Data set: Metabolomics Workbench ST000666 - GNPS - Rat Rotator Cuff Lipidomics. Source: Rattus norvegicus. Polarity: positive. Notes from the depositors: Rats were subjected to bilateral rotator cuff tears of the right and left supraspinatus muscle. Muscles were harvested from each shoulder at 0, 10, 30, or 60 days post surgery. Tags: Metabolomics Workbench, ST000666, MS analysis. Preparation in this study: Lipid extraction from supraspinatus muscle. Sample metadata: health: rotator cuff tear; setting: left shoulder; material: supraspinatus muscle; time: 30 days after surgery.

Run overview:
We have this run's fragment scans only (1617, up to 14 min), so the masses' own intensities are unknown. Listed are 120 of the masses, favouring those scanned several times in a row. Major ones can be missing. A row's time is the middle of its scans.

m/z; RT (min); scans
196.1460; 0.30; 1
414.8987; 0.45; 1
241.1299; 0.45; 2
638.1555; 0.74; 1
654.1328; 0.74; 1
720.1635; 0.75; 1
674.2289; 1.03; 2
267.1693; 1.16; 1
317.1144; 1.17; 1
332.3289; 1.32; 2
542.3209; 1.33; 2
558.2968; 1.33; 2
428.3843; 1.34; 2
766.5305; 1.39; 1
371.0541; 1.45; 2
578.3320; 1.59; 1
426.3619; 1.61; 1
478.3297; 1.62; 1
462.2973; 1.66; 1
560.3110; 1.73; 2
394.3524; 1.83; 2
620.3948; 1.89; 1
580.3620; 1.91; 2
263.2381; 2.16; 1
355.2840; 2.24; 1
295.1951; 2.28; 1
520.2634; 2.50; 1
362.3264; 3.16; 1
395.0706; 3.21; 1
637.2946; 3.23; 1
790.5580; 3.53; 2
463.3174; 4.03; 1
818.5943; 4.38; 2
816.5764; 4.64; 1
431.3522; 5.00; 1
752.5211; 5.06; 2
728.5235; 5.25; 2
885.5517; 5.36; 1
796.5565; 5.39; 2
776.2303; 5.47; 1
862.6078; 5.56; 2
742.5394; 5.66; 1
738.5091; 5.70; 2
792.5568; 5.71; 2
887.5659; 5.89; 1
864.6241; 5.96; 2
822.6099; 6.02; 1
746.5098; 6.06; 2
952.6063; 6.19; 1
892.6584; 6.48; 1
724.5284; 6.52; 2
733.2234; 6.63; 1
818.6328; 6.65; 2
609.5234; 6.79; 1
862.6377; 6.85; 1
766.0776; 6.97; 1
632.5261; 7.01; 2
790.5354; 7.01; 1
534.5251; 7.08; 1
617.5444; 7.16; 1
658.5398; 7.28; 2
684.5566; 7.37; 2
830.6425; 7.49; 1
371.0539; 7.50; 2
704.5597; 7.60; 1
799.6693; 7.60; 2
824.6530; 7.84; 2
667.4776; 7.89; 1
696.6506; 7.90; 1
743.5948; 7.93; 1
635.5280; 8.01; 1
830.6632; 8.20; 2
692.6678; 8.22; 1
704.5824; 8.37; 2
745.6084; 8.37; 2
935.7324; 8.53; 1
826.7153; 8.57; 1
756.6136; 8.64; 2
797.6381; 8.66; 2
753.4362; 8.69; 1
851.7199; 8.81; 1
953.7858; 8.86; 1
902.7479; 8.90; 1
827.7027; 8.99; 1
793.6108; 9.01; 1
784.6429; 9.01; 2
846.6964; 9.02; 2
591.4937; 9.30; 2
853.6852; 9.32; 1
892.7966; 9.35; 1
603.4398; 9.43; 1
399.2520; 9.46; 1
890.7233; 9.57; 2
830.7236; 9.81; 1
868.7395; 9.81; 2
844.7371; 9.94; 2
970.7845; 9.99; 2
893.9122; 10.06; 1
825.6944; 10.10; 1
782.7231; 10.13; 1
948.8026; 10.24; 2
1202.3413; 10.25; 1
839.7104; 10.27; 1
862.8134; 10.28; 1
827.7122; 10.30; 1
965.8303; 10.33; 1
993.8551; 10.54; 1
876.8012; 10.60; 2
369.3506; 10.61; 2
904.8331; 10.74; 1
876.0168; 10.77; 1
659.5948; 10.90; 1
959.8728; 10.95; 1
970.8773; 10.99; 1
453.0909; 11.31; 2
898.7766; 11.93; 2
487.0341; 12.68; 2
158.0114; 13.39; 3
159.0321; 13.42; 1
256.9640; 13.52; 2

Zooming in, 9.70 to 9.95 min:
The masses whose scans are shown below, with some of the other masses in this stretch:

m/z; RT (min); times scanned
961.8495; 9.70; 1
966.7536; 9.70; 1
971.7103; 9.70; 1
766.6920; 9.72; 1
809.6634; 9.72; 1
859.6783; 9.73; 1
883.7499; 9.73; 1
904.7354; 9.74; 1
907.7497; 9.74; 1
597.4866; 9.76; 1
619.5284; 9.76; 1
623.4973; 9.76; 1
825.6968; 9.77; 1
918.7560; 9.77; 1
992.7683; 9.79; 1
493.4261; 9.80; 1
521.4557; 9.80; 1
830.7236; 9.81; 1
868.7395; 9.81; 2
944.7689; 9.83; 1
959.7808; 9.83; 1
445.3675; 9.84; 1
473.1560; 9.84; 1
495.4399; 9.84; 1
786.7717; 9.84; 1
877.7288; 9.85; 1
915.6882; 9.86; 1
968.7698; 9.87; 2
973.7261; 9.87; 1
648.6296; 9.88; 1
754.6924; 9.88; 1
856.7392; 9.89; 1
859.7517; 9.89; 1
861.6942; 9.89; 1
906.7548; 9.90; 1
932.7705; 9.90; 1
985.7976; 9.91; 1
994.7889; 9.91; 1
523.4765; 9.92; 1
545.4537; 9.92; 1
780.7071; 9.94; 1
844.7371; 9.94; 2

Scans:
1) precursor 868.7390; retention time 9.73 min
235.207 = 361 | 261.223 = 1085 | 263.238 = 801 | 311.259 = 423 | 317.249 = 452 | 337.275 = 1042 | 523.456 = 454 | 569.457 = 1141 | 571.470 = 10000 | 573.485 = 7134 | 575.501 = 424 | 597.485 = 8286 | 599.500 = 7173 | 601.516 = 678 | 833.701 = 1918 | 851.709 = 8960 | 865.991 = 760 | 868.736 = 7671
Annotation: Lipid: TG 52:6 (C55H94O6, [M+NH4]+).
Assigned peaks: m/z 868.736 C55H98NO6+ precursor; m/z 851.709 C55H95O6+; m/z 833.701 C55H93O5+; m/z 601.516 C39H69O4+; m/z 599.500 C39H67O4+; m/z 597.485 C39H65O4+; m/z 575.501 C37H67O4+; m/z 573.485 C37H65O4+; m/z 571.470 C37H63O4+; m/z 569.457 C37H61O4+; m/z 337.275 C21H37O3+; m/z 317.249 C21H33O2+; m/z 311.259 C19H35O3+; m/z 263.238 C18H31O+; m/z 261.223 C18H29O+

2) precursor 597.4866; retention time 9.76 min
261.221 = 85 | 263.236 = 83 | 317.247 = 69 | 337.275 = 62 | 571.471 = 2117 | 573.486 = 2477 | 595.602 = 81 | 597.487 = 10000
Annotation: Tentative formulas, best first: C39H65O4+, score 0.65. Top candidate: [M+H]+ of C39H64O4.

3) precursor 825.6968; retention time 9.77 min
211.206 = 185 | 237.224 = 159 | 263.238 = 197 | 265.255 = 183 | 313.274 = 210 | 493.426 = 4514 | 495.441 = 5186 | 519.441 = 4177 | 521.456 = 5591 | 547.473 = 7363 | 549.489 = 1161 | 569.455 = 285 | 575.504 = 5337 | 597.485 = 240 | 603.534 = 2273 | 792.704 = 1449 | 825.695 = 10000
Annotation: Best ion formula, uncertain: C53H93O6+.
Assigned peaks: m/z 825.695 C53H93O6+ precursor; m/z 603.534 C39H71O4+; m/z 575.504 C37H67O4+; m/z 549.489 C35H65O4+; m/z 547.473 C35H63O4+; m/z 521.456 C33H61O4+; m/z 519.441 C33H59O4+; m/z 495.441 C31H59O4+; m/z 493.426 C31H57O4+

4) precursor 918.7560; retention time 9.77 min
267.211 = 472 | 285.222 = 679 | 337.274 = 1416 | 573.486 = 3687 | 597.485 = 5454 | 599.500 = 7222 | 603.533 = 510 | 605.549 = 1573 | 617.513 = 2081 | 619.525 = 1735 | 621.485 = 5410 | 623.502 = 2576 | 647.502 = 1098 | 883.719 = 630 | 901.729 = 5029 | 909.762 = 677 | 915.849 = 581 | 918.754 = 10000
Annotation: [M+NH4]+ of TG 56:9, C59H96O6 (rule-based lipid annotation).
Assigned peaks: m/z 918.754 C59H100NO6+ precursor; m/z 901.729 C59H97O6+; m/z 883.719 C59H95O5+; m/z 647.502 C43H67O4+; m/z 623.502 C41H67O4+; m/z 621.485 C41H65O4+; m/z 617.513 C39H69O5+; m/z 605.549 C39H73O4+; m/z 603.533 C39H71O4+; m/z 599.500 C39H67O4+; m/z 597.485 C39H65O4+; m/z 573.486 C37H65O4+; m/z 337.274 C21H37O3+; m/z 285.222 C20H29O+; m/z 267.211 C20H27+

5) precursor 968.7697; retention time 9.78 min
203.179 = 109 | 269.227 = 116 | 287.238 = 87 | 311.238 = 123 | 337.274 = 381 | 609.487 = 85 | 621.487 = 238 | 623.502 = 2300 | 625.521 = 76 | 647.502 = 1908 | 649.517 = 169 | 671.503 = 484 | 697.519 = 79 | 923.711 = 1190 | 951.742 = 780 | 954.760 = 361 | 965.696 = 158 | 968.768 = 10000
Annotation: triacylglycerol; TG 60:12; C63H98O6; [M+NH4]+.
Assigned peaks: m/z 968.768 C63H102NO6+ precursor; m/z 954.760 C62H100NO6+; m/z 951.742 C63H99O6+; m/z 923.711 C61H95O6+; m/z 671.503 C45H67O4+; m/z 649.517 C43H69O4+; m/z 647.502 C43H67O4+; m/z 623.502 C41H67O4+; m/z 621.487 C41H65O4+; m/z 337.274 C21H37O3+; m/z 311.238 C22H31O+; m/z 269.227 C20H29+; m/z 203.179 C15H23+

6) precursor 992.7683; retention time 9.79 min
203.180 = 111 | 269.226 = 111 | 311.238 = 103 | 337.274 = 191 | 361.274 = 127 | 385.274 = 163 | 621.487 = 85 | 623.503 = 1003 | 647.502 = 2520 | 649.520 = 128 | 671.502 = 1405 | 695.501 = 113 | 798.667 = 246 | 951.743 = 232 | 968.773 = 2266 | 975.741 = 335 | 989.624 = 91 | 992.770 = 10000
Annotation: Ion formula C65H102NO6+; adduct and structure open. Class: Glycerolipids.
Assigned peaks: m/z 992.770 C65H102NO6+ precursor; m/z 975.741 C65H99O6+; m/z 951.743 C63H99O6+; m/z 695.501 C47H67O4+; m/z 671.502 C45H67O4+; m/z 649.520 C43H69O4+; m/z 647.502 C43H67O4+; m/z 623.503 C41H67O4+; m/z 385.274 C25H37O3+; m/z 361.274 C23H37O3+; m/z 337.274 C21H37O3+; m/z 311.238 C22H31O+; m/z 269.226 C20H29+; m/z 203.180 C15H23+

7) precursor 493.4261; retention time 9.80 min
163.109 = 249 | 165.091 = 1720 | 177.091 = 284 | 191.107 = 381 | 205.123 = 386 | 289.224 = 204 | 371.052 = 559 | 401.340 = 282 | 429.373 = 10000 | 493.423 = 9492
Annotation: Tentative formulas, best first: C31H57O4+, score 0.76. Top candidate: [M+H]+ of C31H56O4. Assuming C31H57O4+: assigned ions: 429.373 C29H49O2+, 165.091 C10H13O2+.

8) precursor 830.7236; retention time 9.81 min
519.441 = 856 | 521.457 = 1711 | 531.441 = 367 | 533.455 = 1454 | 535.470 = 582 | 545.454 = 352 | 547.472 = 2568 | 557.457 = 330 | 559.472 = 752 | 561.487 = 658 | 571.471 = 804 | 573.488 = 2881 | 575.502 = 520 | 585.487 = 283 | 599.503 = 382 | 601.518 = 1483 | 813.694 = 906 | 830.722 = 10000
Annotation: triacylglycerol; TG 49:4; C52H92O6; [M+NH4]+.
Assigned peaks: m/z 830.722 C52H96NO6+ precursor; m/z 813.694 C52H93O6+; m/z 601.518 C39H69O4+; m/z 599.503 C39H67O4+; m/z 585.487 C38H65O4+; m/z 575.502 C37H67O4+; m/z 573.488 C37H65O4+; m/z 571.471 C37H63O4+; m/z 561.487 C36H65O4+; m/z 559.472 C36H63O4+; m/z 557.457 C36H61O4+; m/z 547.472 C35H63O4+; m/z 545.454 C35H61O4+; m/z 535.470 C34H63O4+; m/z 533.455 C34H61O4+; m/z 531.441 C34H59O4+; m/z 521.457 C33H61O4+; m/z 519.441 C33H59O4+

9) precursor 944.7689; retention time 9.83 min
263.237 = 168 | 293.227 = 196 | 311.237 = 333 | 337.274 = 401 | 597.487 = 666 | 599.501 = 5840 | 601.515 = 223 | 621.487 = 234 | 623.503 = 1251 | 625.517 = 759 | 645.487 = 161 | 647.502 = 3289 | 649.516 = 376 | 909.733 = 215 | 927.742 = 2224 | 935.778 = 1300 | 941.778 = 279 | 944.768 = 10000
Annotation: triacylglycerol; TG 58:10; C61H98O6; [M+NH4]+.
Assigned peaks: m/z 944.768 C61H102NO6+ precursor; m/z 927.742 C61H99O6+; m/z 649.516 C43H69O4+; m/z 647.502 C43H67O4+; m/z 625.517 C41H69O4+; m/z 623.503 C41H67O4+; m/z 621.487 C41H65O4+; m/z 599.501 C39H67O4+; m/z 597.487 C39H65O4+; m/z 337.274 C21H37O3+; m/z 311.237 C22H31O+

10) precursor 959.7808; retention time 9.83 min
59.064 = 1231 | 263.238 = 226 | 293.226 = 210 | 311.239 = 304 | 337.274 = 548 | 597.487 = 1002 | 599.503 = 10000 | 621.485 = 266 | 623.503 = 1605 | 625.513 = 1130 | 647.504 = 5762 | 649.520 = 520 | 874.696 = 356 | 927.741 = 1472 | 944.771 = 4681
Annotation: Ion formula C61H103N2O6+; adduct and structure open. This ion alone may not settle the call.
Assigned peaks: m/z 649.520 C43H69O4+; m/z 337.274 C21H37O3+

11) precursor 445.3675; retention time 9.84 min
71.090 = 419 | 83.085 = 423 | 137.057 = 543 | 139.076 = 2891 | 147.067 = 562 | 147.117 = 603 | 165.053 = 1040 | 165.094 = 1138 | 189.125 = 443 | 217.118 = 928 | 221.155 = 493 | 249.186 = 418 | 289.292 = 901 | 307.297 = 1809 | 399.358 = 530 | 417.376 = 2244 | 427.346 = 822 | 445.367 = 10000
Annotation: Ion formula C29H49O3+; adduct and structure open. A better scan would help confirm this.

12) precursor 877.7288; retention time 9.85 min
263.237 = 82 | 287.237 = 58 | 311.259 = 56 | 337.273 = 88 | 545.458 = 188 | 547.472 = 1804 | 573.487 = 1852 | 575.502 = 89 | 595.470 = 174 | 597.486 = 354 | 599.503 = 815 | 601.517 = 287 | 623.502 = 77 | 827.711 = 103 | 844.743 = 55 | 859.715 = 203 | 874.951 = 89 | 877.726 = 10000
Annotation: Best ion formula, uncertain: C57H97O6+.
Assigned peaks: m/z 877.726 C57H97O6+ precursor; m/z 859.715 C57H95O5+; m/z 827.711 C53H95O6+; m/z 623.502 C41H67O4+; m/z 601.517 C39H69O4+; m/z 599.503 C39H67O4+; m/z 597.486 C39H65O4+; m/z 595.470 C39H63O4+; m/z 575.502 C37H67O4+; m/z 573.487 C37H65O4+; m/z 547.472 C35H63O4+; m/z 545.458 C35H61O4+; m/z 337.273 C21H37O3+; m/z 263.237 C18H31O+

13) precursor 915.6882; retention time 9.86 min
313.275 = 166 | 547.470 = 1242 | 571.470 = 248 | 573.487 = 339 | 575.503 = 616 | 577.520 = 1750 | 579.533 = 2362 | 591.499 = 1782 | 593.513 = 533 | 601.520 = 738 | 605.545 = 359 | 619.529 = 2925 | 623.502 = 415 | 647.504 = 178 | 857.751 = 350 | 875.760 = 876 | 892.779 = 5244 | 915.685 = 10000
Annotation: Best ion formula, uncertain: C57H96KO6+. This ion alone may not settle the call.
Assigned peaks: m/z 915.685 C57H96KO6+ precursor; m/z 619.529 C39H71O5+; m/z 605.545 C41H74K+; m/z 601.520 C39H69O4+; m/z 593.513 C37H69O5+; m/z 591.499 C37H67O5+; m/z 579.533 C37H71O4+; m/z 577.520 C37H69O4+; m/z 575.503 C37H67O4+; m/z 573.487 C37H65O4+; m/z 571.470 C37H63O4+; m/z 547.470 C35H63O4+

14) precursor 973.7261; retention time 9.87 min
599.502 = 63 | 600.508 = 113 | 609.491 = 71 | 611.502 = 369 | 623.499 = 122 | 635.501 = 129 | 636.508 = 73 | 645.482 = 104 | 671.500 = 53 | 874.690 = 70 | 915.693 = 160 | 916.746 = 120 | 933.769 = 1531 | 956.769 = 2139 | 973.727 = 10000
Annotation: Comes out with scan 5, and the two masses fit one molecule, C63H98O6, as [M+NH4]+ there and [M+Na]+ here. That would make the ion C63H98NaO6+.

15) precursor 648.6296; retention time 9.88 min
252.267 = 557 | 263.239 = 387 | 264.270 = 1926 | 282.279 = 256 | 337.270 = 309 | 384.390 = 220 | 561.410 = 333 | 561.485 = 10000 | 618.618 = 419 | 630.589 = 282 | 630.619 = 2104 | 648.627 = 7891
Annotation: Best ion formula, uncertain: C42H82NO3+.

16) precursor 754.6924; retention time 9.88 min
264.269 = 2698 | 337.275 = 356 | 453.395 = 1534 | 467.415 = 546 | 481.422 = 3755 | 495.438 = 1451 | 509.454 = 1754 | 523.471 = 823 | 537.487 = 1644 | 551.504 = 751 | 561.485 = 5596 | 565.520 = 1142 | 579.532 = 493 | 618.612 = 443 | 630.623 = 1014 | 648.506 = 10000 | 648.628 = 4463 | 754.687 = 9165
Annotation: Ion formula C46H92NO6+; adduct and structure open.

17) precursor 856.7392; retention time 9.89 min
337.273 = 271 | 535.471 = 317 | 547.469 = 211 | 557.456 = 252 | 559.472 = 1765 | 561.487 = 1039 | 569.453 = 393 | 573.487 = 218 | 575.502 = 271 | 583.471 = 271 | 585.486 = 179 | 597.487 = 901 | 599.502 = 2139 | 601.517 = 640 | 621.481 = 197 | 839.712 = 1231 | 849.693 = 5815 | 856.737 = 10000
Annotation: [M+NH4]+ of TG 51:5, C54H94O6 (rule-based lipid annotation). Only the total of carbons and double bonds is known.
Assigned peaks: m/z 856.737 C54H98NO6+ precursor; m/z 839.712 C54H95O6+; m/z 601.517 C39H69O4+; m/z 599.502 C39H67O4+; m/z 597.487 C39H65O4+; m/z 583.471 C38H63O4+; m/z 575.502 C37H67O4+; m/z 569.453 C37H61O4+; m/z 561.487 C36H65O4+; m/z 559.472 C36H63O4+; m/z 557.456 C36H61O4+; m/z 535.471 C34H63O4+; m/z 337.273 C21H37O3+

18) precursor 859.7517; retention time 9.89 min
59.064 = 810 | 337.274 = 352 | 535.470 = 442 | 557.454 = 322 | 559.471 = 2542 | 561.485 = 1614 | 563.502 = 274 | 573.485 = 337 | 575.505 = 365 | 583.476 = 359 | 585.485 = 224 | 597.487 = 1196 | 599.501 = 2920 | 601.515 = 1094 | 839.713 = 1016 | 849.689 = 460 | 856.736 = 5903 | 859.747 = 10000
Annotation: Best ion formula, uncertain: C53H99N2O6+. This ion alone may not settle the call.
Assigned peaks: m/z 859.747 C53H99N2O6+ precursor; m/z 601.515 C34H69N2O6+; m/z 597.487 C34H65N2O6+; m/z 575.505 C37H67O4+; m/z 337.274 C21H37O3+

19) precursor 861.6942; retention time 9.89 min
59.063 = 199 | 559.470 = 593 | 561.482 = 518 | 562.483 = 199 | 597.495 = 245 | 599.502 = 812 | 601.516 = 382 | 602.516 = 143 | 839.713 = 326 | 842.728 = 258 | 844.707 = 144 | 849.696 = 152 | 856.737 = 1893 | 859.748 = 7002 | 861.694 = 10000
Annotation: Appears at about the same time as scan 17, and together they fit one molecule, C54H94O6, as [M+NH4]+ there and [M+Na]+ here. The ion is then C54H94NaO6+.

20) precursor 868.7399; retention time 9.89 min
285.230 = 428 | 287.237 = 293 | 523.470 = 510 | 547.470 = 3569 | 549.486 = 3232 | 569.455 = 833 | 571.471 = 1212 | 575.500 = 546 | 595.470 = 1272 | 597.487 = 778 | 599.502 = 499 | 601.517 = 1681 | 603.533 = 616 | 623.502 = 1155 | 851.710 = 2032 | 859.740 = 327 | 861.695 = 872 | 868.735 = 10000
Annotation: [M+NH4]+ of TG 52:6, C55H94O6 (rule-based lipid annotation).
Assigned peaks: m/z 868.735 C55H98NO6+ precursor; m/z 851.710 C55H95O6+; m/z 623.502 C41H67O4+; m/z 603.533 C39H71O4+; m/z 601.517 C39H69O4+; m/z 599.502 C39H67O4+; m/z 597.487 C39H65O4+; m/z 595.470 C39H63O4+; m/z 575.500 C37H67O4+; m/z 571.471 C37H63O4+; m/z 569.455 C37H61O4+; m/z 549.486 C35H65O4+; m/z 547.470 C35H63O4+; m/z 523.470 C33H63O4+; m/z 287.237 C20H31O+

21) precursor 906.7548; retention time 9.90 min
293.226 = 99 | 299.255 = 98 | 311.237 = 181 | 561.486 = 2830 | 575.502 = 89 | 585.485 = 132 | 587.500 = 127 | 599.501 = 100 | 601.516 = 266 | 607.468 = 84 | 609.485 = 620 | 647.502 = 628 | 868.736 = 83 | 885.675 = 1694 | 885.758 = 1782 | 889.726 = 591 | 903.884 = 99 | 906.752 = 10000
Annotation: Lipid: TG 55:8 (C58H96O6, [M+NH4]+).
Assigned peaks: m/z 906.752 C58H100NO6+ precursor; m/z 889.726 C58H97O6+; m/z 647.502 C43H67O4+; m/z 609.485 C40H65O4+; m/z 601.516 C39H69O4+; m/z 587.500 C38H67O4+; m/z 585.485 C38H65O4+; m/z 561.486 C36H65O4+; m/z 311.237 C22H31O+

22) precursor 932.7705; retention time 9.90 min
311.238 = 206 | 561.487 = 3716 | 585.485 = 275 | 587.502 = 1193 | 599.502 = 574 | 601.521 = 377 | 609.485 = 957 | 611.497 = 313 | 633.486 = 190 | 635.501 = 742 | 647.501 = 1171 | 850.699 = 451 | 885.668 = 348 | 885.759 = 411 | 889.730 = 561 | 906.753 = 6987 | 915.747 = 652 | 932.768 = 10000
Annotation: Best ion formula, uncertain: C60H102NO6+.
Assigned peaks: m/z 932.768 C60H102NO6+ precursor; m/z 915.747 C60H99O6+; m/z 906.753 C58H100NO6+; m/z 889.730 C58H97O6+; m/z 647.501 C43H67O4+; m/z 635.501 C42H67O4+; m/z 609.485 C40H65O4+; m/z 601.521 C39H69O4+; m/z 599.502 C39H67O4+; m/z 587.502 C38H67O4+; m/z 561.487 C36H65O4+

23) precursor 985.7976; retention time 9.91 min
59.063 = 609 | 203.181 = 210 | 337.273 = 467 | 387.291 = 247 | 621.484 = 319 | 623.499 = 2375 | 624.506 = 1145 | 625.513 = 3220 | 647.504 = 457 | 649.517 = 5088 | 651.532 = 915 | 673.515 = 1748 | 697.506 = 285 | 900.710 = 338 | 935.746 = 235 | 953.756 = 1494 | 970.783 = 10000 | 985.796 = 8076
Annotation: Best ion formula, uncertain: C63H105N2O6+. This ion alone may not settle the call.
Assigned peaks: m/z 985.796 C63H105N2O6+ precursor; m/z 647.504 C43H67O4+; m/z 624.506 C36H68N2O6+•; m/z 623.499 C36H67N2O6+; m/z 337.273 C21H37O3+

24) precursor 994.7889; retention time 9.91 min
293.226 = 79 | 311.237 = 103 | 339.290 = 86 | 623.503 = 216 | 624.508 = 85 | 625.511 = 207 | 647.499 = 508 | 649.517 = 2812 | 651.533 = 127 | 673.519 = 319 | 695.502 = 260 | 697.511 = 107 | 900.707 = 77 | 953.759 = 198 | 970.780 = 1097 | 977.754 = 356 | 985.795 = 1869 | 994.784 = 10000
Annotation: Ion C65H104NO6+, likely [M+NH4]+ of C65H100O6; structure open. Class: Glycerolipids.
Assigned peaks: m/z 994.784 C65H104NO6+ precursor; m/z 977.754 C65H101O6+; m/z 953.759 C63H101O6+; m/z 695.502 C47H67O4+; m/z 673.519 C45H69O4+; m/z 651.533 C43H71O4+; m/z 649.517 C43H69O4+; m/z 623.503 C41H67O4+

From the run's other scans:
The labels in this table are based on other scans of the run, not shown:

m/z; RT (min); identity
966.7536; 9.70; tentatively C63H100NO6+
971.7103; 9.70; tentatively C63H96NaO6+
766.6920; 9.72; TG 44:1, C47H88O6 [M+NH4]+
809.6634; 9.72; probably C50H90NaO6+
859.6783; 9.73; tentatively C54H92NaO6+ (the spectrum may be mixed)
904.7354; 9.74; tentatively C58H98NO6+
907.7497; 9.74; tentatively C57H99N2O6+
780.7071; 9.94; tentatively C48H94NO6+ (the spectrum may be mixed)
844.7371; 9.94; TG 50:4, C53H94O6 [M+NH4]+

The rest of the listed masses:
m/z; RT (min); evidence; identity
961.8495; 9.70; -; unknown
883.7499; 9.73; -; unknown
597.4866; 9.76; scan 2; unknown
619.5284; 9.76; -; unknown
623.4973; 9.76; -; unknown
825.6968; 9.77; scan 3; tentatively C53H93O6+
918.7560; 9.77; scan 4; TG 56:9, C59H96O6 [M+NH4]+
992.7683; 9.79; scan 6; C65H102NO6+
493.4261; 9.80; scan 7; unknown
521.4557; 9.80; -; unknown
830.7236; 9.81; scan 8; TG 49:4, C52H92O6 [M+NH4]+
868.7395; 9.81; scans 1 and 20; TG 52:6, C55H94O6 [M+NH4]+
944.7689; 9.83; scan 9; TG 58:10, C61H98O6 [M+NH4]+
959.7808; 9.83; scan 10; probably C61H103N2O6+
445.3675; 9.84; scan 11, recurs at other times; probably C29H49O3+ (perhaps background, or a peak's tail)
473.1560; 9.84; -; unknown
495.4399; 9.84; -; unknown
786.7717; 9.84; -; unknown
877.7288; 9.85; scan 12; tentatively C57H97O6+
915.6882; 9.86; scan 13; tentatively C57H96KO6+
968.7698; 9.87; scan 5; TG 60:12, C63H98O6 [M+NH4]+
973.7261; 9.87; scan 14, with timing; probably [M+Na]+ of the molecule that gives 968.7698 (TG 60:12)
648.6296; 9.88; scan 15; tentatively C42H82NO3+
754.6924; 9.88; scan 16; probably C46H92NO6+
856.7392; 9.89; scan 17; TG 51:5, C54H94O6 [M+NH4]+
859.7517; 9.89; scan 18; tentatively C53H99N2O6+
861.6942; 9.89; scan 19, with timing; probably [M+Na]+ of the molecule that gives 856.7392 (TG 51:5)
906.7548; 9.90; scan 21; TG 55:8, C58H96O6 [M+NH4]+
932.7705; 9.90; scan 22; tentatively C60H102NO6+
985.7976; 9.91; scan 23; tentatively C63H105N2O6+
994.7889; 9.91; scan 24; probably C65H100O6 [M+NH4]+
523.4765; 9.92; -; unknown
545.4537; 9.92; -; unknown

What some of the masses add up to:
- At 9.87 min, 2 masses probably come from one molecule, TG 60:12 (C63H98O6): 968.7698 [M+NH4]+ and 973.7261 [M+Na]+.
- At 9.89 min, 2 masses probably come from one molecule, TG 51:5 (C54H94O6): 856.7392 [M+NH4]+ and 861.6942 [M+Na]+.